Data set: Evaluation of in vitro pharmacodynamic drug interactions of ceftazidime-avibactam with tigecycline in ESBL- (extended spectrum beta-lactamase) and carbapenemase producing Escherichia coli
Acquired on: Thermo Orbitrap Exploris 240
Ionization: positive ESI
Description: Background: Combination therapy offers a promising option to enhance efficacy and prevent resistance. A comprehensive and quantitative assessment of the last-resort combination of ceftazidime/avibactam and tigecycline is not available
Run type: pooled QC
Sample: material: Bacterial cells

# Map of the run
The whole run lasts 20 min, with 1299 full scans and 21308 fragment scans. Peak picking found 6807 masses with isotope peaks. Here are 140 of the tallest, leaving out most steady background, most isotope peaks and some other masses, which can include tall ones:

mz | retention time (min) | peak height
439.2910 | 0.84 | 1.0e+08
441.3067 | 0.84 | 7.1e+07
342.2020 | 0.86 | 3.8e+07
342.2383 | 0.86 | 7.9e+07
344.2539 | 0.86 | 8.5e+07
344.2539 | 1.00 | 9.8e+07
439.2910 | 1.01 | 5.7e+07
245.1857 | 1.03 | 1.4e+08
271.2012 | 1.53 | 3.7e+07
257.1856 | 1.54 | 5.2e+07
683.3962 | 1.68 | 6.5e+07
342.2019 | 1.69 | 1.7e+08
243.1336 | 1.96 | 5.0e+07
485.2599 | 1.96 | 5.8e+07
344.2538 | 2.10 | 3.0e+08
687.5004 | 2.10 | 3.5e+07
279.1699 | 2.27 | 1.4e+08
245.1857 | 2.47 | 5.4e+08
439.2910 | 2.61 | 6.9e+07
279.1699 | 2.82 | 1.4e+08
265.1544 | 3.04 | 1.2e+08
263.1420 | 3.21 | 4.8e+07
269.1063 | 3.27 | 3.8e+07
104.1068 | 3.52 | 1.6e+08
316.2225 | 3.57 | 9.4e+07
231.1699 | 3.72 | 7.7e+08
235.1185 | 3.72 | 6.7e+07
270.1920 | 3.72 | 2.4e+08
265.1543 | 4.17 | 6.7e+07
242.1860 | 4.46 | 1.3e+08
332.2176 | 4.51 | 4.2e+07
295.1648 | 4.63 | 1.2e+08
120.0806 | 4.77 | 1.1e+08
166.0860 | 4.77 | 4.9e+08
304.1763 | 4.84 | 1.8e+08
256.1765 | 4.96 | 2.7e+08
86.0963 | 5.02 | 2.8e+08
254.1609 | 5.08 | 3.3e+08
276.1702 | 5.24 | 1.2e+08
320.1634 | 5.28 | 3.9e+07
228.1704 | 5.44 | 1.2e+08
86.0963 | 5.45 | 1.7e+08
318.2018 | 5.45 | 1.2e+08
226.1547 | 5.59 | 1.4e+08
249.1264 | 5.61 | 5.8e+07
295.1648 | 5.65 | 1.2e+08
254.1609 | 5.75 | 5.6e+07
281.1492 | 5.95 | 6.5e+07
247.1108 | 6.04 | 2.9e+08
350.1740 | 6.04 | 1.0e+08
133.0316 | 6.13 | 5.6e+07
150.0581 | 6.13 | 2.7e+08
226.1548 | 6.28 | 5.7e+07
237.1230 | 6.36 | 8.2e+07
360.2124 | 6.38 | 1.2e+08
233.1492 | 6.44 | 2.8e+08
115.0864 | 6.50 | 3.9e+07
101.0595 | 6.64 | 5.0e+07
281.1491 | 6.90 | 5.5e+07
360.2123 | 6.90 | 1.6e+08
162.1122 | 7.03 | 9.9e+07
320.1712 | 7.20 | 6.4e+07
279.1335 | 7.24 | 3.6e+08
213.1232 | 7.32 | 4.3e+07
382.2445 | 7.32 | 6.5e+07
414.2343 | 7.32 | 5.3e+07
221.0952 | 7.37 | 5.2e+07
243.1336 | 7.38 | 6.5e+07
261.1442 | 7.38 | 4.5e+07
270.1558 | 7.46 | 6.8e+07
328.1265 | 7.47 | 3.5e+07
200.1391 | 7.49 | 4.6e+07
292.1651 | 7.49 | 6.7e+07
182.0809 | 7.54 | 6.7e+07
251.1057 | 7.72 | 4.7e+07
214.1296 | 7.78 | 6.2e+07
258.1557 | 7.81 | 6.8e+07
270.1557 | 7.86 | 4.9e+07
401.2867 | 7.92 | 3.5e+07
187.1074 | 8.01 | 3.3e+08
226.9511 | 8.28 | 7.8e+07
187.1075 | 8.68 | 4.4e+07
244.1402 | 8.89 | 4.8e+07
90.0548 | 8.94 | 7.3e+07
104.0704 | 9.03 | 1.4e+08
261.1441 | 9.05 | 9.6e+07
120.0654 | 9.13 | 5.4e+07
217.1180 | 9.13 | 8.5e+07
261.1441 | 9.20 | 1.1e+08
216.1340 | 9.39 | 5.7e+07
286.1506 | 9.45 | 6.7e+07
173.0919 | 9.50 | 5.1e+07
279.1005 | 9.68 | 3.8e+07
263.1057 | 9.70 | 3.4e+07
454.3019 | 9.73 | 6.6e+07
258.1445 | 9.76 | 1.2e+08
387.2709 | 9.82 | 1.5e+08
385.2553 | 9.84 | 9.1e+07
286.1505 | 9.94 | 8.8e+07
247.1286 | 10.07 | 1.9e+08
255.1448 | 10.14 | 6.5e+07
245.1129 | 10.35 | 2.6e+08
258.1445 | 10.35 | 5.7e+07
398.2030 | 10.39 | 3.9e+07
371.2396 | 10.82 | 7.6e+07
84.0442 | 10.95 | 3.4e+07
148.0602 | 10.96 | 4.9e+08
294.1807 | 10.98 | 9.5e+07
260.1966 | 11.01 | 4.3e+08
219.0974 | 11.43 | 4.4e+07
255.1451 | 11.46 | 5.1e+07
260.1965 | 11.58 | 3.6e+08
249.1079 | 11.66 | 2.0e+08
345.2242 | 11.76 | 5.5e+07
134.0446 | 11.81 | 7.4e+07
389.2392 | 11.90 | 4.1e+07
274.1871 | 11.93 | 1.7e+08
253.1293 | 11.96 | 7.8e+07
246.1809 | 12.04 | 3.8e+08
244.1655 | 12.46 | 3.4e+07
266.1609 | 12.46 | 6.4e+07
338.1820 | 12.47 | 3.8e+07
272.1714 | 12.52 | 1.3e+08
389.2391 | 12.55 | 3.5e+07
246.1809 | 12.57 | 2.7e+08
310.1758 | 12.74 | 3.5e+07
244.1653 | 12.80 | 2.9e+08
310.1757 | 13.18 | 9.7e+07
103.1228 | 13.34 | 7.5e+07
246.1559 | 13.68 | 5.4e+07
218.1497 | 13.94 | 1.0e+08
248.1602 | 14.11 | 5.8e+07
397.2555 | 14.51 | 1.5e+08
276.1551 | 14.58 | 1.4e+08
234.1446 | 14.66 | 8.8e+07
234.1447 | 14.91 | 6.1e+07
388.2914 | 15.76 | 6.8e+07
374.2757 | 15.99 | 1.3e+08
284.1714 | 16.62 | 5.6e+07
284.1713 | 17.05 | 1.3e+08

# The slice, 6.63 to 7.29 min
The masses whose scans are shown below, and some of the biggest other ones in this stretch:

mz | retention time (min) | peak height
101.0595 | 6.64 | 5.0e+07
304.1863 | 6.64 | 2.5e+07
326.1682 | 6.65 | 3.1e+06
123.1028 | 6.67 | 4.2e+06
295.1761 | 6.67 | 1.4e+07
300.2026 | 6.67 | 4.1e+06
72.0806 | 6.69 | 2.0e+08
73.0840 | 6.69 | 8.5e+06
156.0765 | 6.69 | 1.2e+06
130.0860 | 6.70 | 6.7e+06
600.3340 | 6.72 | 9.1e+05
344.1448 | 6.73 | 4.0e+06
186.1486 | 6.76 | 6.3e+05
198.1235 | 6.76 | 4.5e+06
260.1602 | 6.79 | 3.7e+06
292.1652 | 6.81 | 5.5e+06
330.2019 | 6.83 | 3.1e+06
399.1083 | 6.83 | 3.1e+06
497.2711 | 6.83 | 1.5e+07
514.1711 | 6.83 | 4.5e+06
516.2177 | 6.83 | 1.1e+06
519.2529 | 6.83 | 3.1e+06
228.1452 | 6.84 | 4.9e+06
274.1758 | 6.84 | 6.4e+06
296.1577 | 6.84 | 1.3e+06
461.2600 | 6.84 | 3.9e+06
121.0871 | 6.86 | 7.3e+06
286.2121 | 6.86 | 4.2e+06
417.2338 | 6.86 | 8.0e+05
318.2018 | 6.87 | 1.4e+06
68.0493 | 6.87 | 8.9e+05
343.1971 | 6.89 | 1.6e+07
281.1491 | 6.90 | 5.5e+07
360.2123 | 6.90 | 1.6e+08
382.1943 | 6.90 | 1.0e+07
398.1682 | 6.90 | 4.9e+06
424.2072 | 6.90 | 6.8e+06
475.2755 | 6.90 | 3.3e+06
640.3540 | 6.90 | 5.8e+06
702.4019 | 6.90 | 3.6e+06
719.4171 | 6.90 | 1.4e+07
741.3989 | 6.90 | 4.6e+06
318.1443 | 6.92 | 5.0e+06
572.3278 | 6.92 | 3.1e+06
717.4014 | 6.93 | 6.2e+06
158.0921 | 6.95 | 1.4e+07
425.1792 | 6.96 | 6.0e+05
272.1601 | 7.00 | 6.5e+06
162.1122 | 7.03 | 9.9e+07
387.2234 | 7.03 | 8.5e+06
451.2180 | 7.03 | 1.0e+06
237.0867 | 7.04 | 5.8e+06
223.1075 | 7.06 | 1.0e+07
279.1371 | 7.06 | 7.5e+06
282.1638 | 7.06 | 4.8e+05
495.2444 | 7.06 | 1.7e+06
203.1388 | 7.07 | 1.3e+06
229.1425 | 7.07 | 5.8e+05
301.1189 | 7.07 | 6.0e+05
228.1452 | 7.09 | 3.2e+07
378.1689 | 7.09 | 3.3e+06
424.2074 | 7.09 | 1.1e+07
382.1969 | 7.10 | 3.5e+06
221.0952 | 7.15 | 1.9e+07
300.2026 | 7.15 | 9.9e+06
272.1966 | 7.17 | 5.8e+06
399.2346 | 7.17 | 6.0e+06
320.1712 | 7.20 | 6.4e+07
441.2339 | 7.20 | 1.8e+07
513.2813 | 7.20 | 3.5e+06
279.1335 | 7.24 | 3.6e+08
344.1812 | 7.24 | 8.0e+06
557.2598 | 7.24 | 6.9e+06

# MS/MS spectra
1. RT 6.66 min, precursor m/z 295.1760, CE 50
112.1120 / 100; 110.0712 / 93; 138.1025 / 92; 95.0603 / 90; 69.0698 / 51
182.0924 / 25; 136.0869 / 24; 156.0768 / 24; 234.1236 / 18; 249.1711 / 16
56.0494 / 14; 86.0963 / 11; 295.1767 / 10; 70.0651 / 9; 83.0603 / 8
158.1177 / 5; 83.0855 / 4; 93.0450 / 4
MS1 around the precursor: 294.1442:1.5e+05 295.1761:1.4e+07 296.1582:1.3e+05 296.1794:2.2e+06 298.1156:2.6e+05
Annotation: Likely formula C14H22N4O3 ([M+H]+, ion C14H23N4O3+). Likely class: Carboxylic acids and derivatives.
Assigned peaks:
  m/z 56.0494 C3H6N+
  m/z 69.0698 C5H9+
  m/z 70.0651 C4H8N+
  m/z 83.0603 C4H7N2+
  m/z 86.0963 C5H12N+
  m/z 95.0603 C5H7N2+
  m/z 110.0712 C5H8N3+
  m/z 112.1120 C7H14N+
  m/z 136.0869 C7H10N3+
  m/z 138.1025 C7H12N3+
  m/z 156.0768 C6H10N3O2+
  m/z 158.1177 C8H16NO2+
  m/z 182.0924 C8H12N3O2+
  m/z 234.1236 C12H16N3O2+
  m/z 249.1711 C13H21N4O+
  m/z 295.1767 C14H23N4O3+ (precursor)

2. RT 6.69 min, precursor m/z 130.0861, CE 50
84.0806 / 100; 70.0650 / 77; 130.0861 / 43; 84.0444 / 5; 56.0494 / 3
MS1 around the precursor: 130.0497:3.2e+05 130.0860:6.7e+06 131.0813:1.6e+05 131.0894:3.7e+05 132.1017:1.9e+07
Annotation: Likely formula C6H11NO2 ([M+H]+, ion C6H12NO2+). Likely class: Carboxylic acids and derivatives.
Chance of each structure for C6H11NO2 [M+H]+:
  Pipecolic acid, O=C(O)C1CCCCN1 (0.35)
  N-Methyl-L-proline, CN1CCCC1C(=O)O (0.04)
  not listed (0.61)
Assigned peaks:
  m/z 70.0650 C4H8N+
  m/z 84.0444 C4H6NO+
  m/z 84.0806 C5H10N+
  m/z 130.0861 C6H12NO2+ (precursor)

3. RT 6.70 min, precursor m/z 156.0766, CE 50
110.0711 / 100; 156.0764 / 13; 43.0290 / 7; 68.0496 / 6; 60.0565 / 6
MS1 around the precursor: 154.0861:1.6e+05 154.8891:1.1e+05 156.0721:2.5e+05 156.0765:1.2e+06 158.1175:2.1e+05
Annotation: The ion is C6H10N3O2+.
Assigned peaks:
  m/z 68.0496 C4H6N+
  m/z 110.0711 C5H8N3+
  m/z 156.0764 C6H10N3O2+ (precursor)

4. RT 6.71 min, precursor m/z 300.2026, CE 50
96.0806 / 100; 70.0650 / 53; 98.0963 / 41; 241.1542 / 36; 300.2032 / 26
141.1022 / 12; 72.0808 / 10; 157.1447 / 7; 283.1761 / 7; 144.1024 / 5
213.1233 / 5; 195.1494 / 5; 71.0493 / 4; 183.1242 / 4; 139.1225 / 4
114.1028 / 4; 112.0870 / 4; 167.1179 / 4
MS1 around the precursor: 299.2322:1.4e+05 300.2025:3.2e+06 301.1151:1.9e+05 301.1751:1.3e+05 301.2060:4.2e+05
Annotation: Likely formula C13H25N5O3 ([M+H]+, ion C13H26N5O3+). Likely class: Carboxylic acids and derivatives.
Assigned peaks:
  m/z 70.0650 C4H8N+
  m/z 71.0493 C4H7O+
  m/z 72.0808 C4H10N+
  m/z 96.0806 C6H10N+
  m/z 98.0963 C6H12N+
  m/z 139.1225 C8H15N2+
  m/z 141.1022 C7H13N2O+
  m/z 144.1024 C7H14NO2+
  m/z 157.1447 C7H17N4+
  m/z 183.1242 C8H15N4O+
  m/z 195.1494 C11H19N2O+
  m/z 213.1233 C10H17N2O3+
  m/z 241.1542 C12H21N2O3+
  m/z 283.1761 C13H23N4O3+
  m/z 300.2032 C13H26N5O3+ (precursor)

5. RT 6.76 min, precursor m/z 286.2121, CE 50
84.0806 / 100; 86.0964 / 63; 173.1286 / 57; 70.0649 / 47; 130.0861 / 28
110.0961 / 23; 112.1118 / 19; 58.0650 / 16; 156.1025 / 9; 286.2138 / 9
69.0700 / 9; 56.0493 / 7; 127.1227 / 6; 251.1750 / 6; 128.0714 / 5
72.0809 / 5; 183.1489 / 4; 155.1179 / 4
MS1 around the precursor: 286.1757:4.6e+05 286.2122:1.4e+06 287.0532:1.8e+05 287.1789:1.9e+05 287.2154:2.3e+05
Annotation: Best ion formula, uncertain: C14H28N3O3+.
Assigned peaks:
  m/z 56.0493 C3H6N+
  m/z 58.0650 C3H8N+
  m/z 69.0700 C5H9+
  m/z 70.0649 C4H8N+
  m/z 72.0809 C4H10N+
  m/z 84.0806 C5H10N+
  m/z 86.0964 C5H12N+
  m/z 110.0961 C7H12N+
  m/z 112.1118 C7H14N+
  m/z 127.1227 C7H15N2+
  m/z 128.0714 C6H10NO2+
  m/z 130.0861 C6H12NO2+
  m/z 156.1025 C8H14NO2+
  m/z 173.1286 C8H17N2O2+
  m/z 183.1489 C10H19N2O+
  m/z 251.1750 C14H23N2O2+
  m/z 286.2138 C14H28N3O3+ (precursor)

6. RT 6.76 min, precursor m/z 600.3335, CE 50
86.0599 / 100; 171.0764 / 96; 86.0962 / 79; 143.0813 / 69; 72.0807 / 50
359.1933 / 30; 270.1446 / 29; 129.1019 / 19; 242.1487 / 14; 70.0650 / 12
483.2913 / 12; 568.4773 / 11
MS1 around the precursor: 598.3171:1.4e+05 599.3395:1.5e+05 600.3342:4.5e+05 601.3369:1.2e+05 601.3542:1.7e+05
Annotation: Likely formula C26H45N7O9 ([M+H]+, ion C26H46N7O9+).
Assigned peaks:
  m/z 70.0650 C4H8N+
  m/z 72.0807 C4H10N+
  m/z 86.0599 C4H8NO+
  m/z 86.0962 C5H12N+
  m/z 129.1019 C6H13N2O+
  m/z 143.0813 C6H11N2O2+
  m/z 171.0764 C7H11N2O3+
  m/z 242.1487 C9H18N6O2+•
  m/z 270.1446 C12H20N3O4+
  m/z 483.2913 C22H39N6O6+

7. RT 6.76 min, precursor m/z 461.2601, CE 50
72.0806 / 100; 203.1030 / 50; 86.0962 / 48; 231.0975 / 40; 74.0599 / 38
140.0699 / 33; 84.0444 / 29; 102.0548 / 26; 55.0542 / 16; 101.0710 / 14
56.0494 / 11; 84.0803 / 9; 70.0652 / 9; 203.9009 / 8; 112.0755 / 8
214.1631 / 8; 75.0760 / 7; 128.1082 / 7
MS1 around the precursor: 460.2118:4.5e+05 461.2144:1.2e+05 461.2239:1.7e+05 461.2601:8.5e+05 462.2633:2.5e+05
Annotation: The ion is C20H37N4O8+.
Assigned peaks:
  m/z 55.0542 C4H7+
  m/z 56.0494 C3H6N+
  m/z 70.0652 C4H8N+
  m/z 72.0806 C4H10N+
  m/z 74.0599 C3H8NO+
  m/z 84.0444 C4H6NO+
  m/z 84.0803 C5H10N+
  m/z 86.0962 C5H12N+
  m/z 101.0710 C4H9N2O+
  m/z 102.0548 C4H8NO2+
  m/z 112.0755 C6H10NO+
  m/z 140.0699 C7H10NO2+
  m/z 203.1030 C8H15N2O4+
  m/z 231.0975 C9H15N2O5+

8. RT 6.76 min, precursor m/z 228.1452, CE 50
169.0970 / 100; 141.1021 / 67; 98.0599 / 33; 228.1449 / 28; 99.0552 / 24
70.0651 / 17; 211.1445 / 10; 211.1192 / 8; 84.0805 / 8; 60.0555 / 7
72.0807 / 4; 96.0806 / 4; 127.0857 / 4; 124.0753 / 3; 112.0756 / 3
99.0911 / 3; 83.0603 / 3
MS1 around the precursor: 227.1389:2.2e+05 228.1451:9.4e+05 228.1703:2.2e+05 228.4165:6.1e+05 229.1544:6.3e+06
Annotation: Likely formula C9H17N5O2 ([M+H]+, ion C9H18N5O2+). Likely class: Carboxylic acids and derivatives.
Chance of each structure for C9H17N5O2 [M+H]+:
  CC1NC(=O)C(CCCNC(=N)N)NC1=O (in silico) (0.15)
  not listed (0.85)
Assigned peaks:
  m/z 70.0651 C4H8N+
  m/z 84.0805 C5H10N+
  m/z 98.0599 C5H8NO+
  m/z 99.0552 C4H7N2O+
  m/z 141.1021 C7H13N2O+
  m/z 169.0970 C8H13N2O2+
  m/z 211.1192 C9H15N4O2+
  m/z 228.1449 C9H18N5O2+ (precursor)

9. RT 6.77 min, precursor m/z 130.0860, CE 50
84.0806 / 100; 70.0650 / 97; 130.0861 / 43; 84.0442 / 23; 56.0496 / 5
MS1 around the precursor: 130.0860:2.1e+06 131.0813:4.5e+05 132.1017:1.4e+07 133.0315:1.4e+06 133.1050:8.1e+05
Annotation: The ion is C6H12NO2+.
Assigned peaks:
  m/z 56.0496 C3H6N+
  m/z 70.0650 C4H8N+
  m/z 84.0442 C4H6NO+
  m/z 84.0806 C5H10N+
  m/z 130.0861 C6H12NO2+ (precursor)

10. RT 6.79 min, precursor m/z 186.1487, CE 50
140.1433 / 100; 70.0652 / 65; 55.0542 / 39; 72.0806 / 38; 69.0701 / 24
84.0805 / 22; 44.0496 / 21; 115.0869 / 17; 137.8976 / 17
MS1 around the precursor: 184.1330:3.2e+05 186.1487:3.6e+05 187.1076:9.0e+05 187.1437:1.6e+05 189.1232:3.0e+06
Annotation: Likely formula C10H19NO2 ([M+H]+, ion C10H20NO2+). Likely class: Carboxylic acids and derivatives.
Assigned peaks:
  m/z 44.0496 C2H6N+
  m/z 55.0542 C4H7+
  m/z 69.0701 C5H9+
  m/z 70.0652 C4H8N+
  m/z 72.0806 C4H10N+
  m/z 84.0805 C5H10N+
  m/z 140.1433 C9H18N+

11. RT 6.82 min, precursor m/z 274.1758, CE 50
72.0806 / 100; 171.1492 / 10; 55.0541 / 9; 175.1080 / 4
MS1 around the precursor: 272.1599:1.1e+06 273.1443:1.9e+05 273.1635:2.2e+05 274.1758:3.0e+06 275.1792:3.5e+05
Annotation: Tentatively Val-Val-Gly, CC(C)C(N)C(=O)NC(C(=O)NCC(=O)O)C(C)C or a related isomer (C12H23N3O4, [M+H]+).
Assigned peaks:
  m/z 55.0541 C4H7+
  m/z 72.0806 C4H10N+
  m/z 171.1492 C9H19N2O+

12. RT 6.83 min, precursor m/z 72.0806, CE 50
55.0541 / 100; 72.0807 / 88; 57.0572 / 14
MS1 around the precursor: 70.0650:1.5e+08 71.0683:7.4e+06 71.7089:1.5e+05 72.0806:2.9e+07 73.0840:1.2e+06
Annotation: The ion is C4H10N+.
Assigned peaks:
  m/z 55.0541 C4H7+
  m/z 72.0807 C4H10N+ (precursor)

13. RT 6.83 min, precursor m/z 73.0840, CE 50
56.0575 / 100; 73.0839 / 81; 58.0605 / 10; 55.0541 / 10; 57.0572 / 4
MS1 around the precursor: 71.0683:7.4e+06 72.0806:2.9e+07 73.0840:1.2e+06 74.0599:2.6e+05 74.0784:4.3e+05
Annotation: The ion is C4H10N+. The selected precursor is its M+1 isotope peak.

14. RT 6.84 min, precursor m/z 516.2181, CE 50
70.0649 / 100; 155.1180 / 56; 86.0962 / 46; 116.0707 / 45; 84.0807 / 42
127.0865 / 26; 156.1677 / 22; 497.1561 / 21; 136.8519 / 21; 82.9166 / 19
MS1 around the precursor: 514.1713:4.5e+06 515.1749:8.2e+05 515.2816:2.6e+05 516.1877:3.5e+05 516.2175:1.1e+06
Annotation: Fragments with one fitting formula: 155.1180 C8H15N2O+, 127.0865 C6H11N2O+, 116.0707 C5H10NO2+, 86.0962 C5H12N+, 84.0807 C5H10N+, 70.0649 C4H8N+. Commonly read as 86.0962 (leucine or isoleucine immonium), 84.0807 (lysine or pipecolate immonium), 70.0649 (proline immonium), though other structures fit. Tentative formulas, best first: C22H34N3O11+, score 0.12.

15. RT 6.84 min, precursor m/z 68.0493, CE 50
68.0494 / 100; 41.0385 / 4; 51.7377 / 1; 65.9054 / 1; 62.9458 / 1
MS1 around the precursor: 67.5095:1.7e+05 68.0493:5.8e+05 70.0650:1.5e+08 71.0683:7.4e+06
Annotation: The ion is C4H6N+.
Assigned peaks:
  m/z 41.0385 C3H5+
  m/z 68.0494 C4H6N+ (precursor)

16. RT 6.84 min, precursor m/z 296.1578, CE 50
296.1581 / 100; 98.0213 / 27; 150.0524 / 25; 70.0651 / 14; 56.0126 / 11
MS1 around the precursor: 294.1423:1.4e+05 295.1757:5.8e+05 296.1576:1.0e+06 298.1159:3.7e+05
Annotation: Comes out with scan 11, and together they fit one molecule, C12H23N3O4, as [M+H]+ there and [M+Na]+ here. Tentatively Val-Val-Gly, CC(C)C(N)C(=O)NC(C(=O)NCC(=O)O)C(C)C or a related isomer (C12H23N3O4, [M+Na]+). Another ion of the same compound would help confirm this.
Assigned peaks:
  m/z 56.0126 C2H2NO+
  m/z 70.0651 C4H8N+
  m/z 98.0213 C2H5NNaO2+
  m/z 150.0524 C6H9NNaO2+
  m/z 296.1581 C12H23N3NaO4+ (precursor)

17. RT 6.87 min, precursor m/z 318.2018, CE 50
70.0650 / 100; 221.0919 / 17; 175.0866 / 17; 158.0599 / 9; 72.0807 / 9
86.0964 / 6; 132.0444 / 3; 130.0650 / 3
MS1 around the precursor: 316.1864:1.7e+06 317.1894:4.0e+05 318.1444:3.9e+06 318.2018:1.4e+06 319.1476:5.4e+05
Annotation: Best ion formula, uncertain: C14H28N3O5+. This spectrum alone may not be enough to confirm it. The spectrum may be mixed.
Assigned peaks:
  m/z 70.0650 C4H8N+
  m/z 72.0807 C4H10N+
  m/z 86.0964 C5H12N+
  m/z 158.0599 C10H8NO+

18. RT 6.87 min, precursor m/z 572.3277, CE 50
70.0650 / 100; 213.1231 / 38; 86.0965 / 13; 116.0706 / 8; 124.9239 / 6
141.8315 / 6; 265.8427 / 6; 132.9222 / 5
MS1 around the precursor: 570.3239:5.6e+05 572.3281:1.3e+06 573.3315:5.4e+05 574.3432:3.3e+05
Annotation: Fragments with one fitting formula: 116.0706 C5H10NO2+, 86.0965 C5H12N+, 70.0650 C4H8N+. Commonly read as 70.0650 (proline immonium), though other structures fit.

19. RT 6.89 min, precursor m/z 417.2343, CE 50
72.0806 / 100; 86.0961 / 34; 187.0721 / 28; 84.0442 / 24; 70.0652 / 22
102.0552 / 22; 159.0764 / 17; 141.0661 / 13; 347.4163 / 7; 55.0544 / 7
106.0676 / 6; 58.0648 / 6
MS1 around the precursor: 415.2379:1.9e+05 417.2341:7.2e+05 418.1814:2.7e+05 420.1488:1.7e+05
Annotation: Likely formula C18H32N4O7 ([M+H]+, ion C18H33N4O7+).
Assigned peaks:
  m/z 55.0544 C4H7+
  m/z 58.0648 C3H8N+
  m/z 70.0652 C4H8N+
  m/z 72.0806 C4H10N+
  m/z 84.0442 C4H6NO+
  m/z 86.0961 C5H12N+
  m/z 102.0552 C4H8NO2+
  m/z 141.0661 C6H9N2O2+
  m/z 159.0764 C6H11N2O3+
  m/z 187.0721 C7H11N2O4+

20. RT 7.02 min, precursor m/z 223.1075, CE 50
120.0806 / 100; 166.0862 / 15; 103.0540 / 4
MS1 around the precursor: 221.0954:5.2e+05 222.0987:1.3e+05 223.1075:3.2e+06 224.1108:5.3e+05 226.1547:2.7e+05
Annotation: The ion is C11H15N2O3+. Likely class: Carboxylic acids and derivatives.
Assigned peaks:
  m/z 103.0540 C8H7+
  m/z 120.0806 C8H10N+
  m/z 166.0862 C9H12NO2+

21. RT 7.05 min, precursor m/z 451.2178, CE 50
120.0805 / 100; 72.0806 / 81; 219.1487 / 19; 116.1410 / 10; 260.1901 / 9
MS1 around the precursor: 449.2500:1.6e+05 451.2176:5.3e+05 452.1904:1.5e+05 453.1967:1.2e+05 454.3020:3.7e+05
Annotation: Likely formula C21H30N4O7 ([M+H]+, ion C21H31N4O7+). Likely class: Polypeptides. A better scan would help confirm this.
Assigned peaks:
  m/z 72.0806 C4H10N+
  m/z 120.0805 C8H10N+
  m/z 219.1487 C13H19N2O+

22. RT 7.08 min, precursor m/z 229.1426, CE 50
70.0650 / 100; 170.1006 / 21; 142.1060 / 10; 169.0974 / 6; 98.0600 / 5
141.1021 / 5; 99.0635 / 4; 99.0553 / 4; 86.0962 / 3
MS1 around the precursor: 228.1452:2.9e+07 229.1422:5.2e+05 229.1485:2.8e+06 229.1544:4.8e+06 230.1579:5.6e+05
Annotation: Fragments with one fitting formula: 169.0974 C8H13N2O2+, 70.0650 C4H8N+. Commonly read as 70.0650 (proline immonium), though other structures fit. The spectrum may be mixed.

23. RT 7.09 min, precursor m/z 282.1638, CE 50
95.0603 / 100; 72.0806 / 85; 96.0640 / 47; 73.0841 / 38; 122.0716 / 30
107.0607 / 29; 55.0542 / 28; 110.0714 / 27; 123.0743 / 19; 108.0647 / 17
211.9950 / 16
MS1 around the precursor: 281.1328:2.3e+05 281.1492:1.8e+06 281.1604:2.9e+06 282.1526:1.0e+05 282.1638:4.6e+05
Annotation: Fragments with one fitting formula: 122.0716 C6H8N3+, 110.0714 C5H8N3+, 107.0607 C6H7N2+, 95.0603 C5H7N2+, 72.0806 C4H10N+, 55.0542 C4H7+. Commonly read as 110.0714 (histidine immonium), though other structures fit.

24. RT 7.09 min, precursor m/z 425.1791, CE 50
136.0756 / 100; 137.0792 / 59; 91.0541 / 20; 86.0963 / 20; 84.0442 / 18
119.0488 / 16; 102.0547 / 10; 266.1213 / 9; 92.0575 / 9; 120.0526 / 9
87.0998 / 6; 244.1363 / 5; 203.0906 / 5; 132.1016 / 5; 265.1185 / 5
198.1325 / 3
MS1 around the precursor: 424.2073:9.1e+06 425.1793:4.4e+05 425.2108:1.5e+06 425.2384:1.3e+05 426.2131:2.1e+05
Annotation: Likely formula C17H30N4O6 ([M+K]+, ion C17H30KN4O6+). Another ion of the same compound would help confirm this.
Assigned peaks:
  m/z 84.0442 C4H6NO+
  m/z 86.0963 C5H12N+
  m/z 91.0541 C7H7+
  m/z 102.0547 C4H8NO2+
  m/z 119.0488 C8H7O+
  m/z 132.1016 C6H14NO2+
  m/z 136.0756 C8H10NO+
  m/z 265.1185 C13H17N2O4+

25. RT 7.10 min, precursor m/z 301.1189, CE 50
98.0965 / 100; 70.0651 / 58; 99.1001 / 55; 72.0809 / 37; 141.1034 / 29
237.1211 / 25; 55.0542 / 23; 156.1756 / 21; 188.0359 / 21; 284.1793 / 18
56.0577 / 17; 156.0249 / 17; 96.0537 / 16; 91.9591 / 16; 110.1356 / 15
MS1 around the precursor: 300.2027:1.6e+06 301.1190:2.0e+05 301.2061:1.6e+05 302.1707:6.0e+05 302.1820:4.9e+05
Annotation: Likely formula C11H22N2O4S ([M+Na]+, ion C11H22N2NaO4S+). Likely class: Carboxylic acids and derivatives. Another ion of the same compound would help confirm this.
Assigned peaks:
  m/z 55.0542 C4H7+
  m/z 70.0651 C4H8N+
  m/z 72.0809 C4H10N+
  m/z 98.0965 C6H12N+
  m/z 188.0359 C5H11NNaO3S+
  m/z 237.1211 C10H18N2NaO3+

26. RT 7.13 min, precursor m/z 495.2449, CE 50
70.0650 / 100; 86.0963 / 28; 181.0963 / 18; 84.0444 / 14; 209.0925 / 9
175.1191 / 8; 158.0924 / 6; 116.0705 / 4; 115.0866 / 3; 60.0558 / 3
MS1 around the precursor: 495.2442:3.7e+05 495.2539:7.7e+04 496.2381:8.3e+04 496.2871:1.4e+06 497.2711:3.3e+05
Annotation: The ion is C23H35N4O8+. Likely class: Carboxylic acids and derivatives. A better scan would help confirm this.
Assigned peaks:
  m/z 70.0650 C4H8N+
  m/z 84.0444 C4H6NO+
  m/z 86.0963 C5H12N+
  m/z 158.0924 C6H12N3O2+
  m/z 175.1191 C6H15N4O2+
  m/z 181.0963 C9H13N2O2+
  m/z 209.0925 C10H13N2O3+

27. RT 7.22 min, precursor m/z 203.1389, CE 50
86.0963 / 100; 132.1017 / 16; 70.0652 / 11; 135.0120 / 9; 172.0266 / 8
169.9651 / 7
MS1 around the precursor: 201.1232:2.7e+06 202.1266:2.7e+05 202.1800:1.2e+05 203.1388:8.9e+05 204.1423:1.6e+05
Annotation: The ion is C9H19N2O3+.
Chance of each structure for C9H18N2O3 [M+H]+:
  Ala-Ile, CCC(C)C(NC(=O)C(C)N)C(=O)O (0.12)
  Ala-Leu, CC(C)CC(NC(=O)C(C)N)C(=O)O (0.06)
  not listed (0.82)
Assigned peaks:
  m/z 70.0652 C4H8N+
  m/z 86.0963 C5H12N+
  m/z 132.1017 C6H14NO2+

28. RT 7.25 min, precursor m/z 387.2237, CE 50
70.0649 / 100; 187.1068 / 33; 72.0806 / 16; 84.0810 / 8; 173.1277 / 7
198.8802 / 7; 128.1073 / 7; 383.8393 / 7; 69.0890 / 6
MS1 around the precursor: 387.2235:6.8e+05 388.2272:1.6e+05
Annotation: Comes out with scan 24, and the two masses fit one molecule, C17H30N4O6, as [M+K]+ there and [M+H]+ here. That would make the ion C17H31N4O6+.
Chance of each structure for C17H30N4O6 [M+H]+:
  CC(NC(=O)C1CCCN1C(=O)C(NC(=O)C(N)C(C)O)C(C)C)C(=O)O (in silico) (0.18)
  CC(C)C(NC(=O)C(N)C(C)O)C(=O)N1CCCC1C(=O)N(C)CC(=O)O (0.06)
  not listed (0.76)
Assigned peaks:
  m/z 70.0649 C4H8N+
  m/z 72.0806 C4H10N+
  m/z 84.0810 C5H10N+
  m/z 128.1073 C7H14NO+
  m/z 173.1277 C8H17N2O2+
  m/z 187.1068 C8H15N2O3+

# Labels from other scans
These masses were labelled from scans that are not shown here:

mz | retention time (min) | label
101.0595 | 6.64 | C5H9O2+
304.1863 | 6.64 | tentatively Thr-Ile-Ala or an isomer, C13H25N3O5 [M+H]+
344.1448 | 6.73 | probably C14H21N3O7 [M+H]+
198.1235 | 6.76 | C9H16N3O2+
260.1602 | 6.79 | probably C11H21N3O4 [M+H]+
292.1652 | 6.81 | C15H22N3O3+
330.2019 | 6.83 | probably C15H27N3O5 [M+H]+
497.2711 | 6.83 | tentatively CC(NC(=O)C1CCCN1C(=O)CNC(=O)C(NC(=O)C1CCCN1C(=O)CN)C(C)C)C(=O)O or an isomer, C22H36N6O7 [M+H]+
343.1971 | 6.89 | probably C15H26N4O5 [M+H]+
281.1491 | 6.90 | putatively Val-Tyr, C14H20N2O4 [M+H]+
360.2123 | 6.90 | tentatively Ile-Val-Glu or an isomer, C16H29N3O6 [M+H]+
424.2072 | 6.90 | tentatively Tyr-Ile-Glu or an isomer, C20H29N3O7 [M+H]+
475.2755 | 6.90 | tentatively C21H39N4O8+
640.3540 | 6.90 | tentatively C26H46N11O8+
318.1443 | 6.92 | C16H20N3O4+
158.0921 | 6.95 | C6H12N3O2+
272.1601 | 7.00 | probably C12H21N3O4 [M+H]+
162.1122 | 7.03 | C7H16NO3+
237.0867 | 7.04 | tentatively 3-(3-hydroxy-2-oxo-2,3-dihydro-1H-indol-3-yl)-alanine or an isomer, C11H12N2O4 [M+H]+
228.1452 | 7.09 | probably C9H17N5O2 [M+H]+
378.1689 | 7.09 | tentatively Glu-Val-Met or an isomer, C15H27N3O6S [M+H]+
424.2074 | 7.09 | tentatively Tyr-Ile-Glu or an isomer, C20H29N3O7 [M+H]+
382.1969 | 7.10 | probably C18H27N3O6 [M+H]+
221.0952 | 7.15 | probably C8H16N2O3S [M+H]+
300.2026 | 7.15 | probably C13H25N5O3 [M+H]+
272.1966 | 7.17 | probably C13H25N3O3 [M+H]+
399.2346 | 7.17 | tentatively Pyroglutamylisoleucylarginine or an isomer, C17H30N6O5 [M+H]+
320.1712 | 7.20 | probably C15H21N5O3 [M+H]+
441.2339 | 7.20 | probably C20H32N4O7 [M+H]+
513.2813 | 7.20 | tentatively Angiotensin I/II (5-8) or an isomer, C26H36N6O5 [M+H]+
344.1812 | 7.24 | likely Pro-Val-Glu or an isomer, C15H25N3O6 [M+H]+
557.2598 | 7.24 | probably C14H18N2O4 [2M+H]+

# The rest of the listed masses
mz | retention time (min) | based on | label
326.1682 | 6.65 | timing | probably [M+Na]+ of the molecule that gives 304.1863 (tentatively Thr-Ile-Ala or an isomer)
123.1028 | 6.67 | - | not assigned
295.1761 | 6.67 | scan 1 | probably C14H22N4O3 [M+H]+
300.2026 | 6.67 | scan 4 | probably C13H25N5O3 [M+H]+
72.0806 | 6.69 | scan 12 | C4H10N+
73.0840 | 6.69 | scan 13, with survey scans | probably an isotope peak of 72.0806
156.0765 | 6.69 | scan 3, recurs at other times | C6H10N3O2+ (perhaps background, or a peak's tail)
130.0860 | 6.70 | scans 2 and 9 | probably C6H11NO2 [M+H]+
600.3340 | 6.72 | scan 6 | probably C26H45N7O9 [M+H]+
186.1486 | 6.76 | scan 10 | probably C10H19NO2 [M+H]+
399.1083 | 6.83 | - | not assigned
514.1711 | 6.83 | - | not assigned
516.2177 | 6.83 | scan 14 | not assigned
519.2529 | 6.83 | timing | probably [M+Na]+ of the molecule that gives 497.2711 (C22H36N6O7)
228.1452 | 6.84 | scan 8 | probably C9H17N5O2 [M+H]+
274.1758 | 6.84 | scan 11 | tentatively Val-Val-Gly or an isomer, C12H23N3O4 [M+H]+
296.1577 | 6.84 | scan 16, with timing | probably [M+Na]+ of the molecule that gives 274.1758 (tentatively Val-Val-Gly or an isomer)
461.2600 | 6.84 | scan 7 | C20H37N4O8+
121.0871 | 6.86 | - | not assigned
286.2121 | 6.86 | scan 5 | tentatively C14H28N3O3+
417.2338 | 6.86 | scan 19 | probably C18H32N4O7 [M+H]+
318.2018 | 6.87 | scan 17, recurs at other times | tentatively C14H28N3O5+ (the spectrum may be mixed) (perhaps background, or a peak's tail)
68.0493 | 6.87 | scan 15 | C4H6N+
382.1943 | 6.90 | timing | probably [M+Na]+ of the molecule that gives 360.2123 (tentatively Ile-Val-Glu or an isomer)
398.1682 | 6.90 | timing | probably [M+K]+ of the molecule that gives 360.2123 (tentatively Ile-Val-Glu or an isomer)
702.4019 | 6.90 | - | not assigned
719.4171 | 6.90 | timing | probably [2M+H]+ of the molecule that gives 360.2123 (tentatively Ile-Val-Glu or an isomer)
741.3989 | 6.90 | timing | probably [2M+Na]+ of the molecule that gives 360.2123 (tentatively Ile-Val-Glu or an isomer)
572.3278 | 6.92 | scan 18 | not assigned
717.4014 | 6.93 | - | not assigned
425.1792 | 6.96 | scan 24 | probably C17H30N4O6 [M+K]+
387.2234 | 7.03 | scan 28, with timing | probably [M+H]+ of the molecule that gives 425.1792 (C17H30N4O6)
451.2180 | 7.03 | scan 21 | probably C21H30N4O7 [M+H]+
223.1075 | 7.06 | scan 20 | C11H15N2O3+
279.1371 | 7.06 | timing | probably [M+H]+ of the molecule that gives 301.1189 (C11H22N2O4S)
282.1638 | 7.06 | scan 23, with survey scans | probably an isotope peak of 281.1604
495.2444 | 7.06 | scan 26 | probably C23H35N4O8+
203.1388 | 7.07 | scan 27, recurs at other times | C9H19N2O3+ (perhaps background, or a peak's tail)
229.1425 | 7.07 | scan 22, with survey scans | probably an isotope peak of 228.1452
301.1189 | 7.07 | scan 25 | probably C11H22N2O4S [M+Na]+
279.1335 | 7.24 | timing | probably [M+H]+ of the molecule that gives 557.2598 (C14H18N2O4)

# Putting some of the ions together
- At 6.64 min, 2 masses probably come from one molecule, tentatively Thr-Ile-Ala or an isomer (C13H25N3O5): 304.1863 [M+H]+ and 326.1682 [M+Na]+.
- At 6.83 min, 2 masses probably come from one molecule, tentatively CC(NC(=O)C1CCCN1C(=O)CNC(=O)C(NC(=O)C1CCCN1C(=O)CN)C(C)C)C(=O)O or an isomer (C22H36N6O7): 497.2711 [M+H]+ and 519.2529 [M+Na]+.
- At 6.84 min, 2 masses probably come from one molecule, tentatively Val-Val-Gly or an isomer (C12H23N3O4): 274.1758 [M+H]+ and 296.1577 [M+Na]+.
- At 6.90 min, 5 masses probably come from one molecule, tentatively Ile-Val-Glu or an isomer (C16H29N3O6): 360.2123 [M+H]+, 382.1943 [M+Na]+, 398.1682 [M+K]+, 719.4171 [2M+H]+ and 741.3989 [2M+Na]+.
- At 6.96 min, 2 masses probably come from one molecule, C17H30N4O6: 425.1792 [M+K]+ and 387.2234 [M+H]+.
- At 7.07 min, 2 masses probably come from one molecule, C11H22N2O4S: 301.1189 [M+Na]+ and 279.1371 [M+H]+.
- At 7.24 min, 2 masses probably come from one molecule, C14H18N2O4: 557.2598 [2M+H]+ and 279.1335 [M+H]+.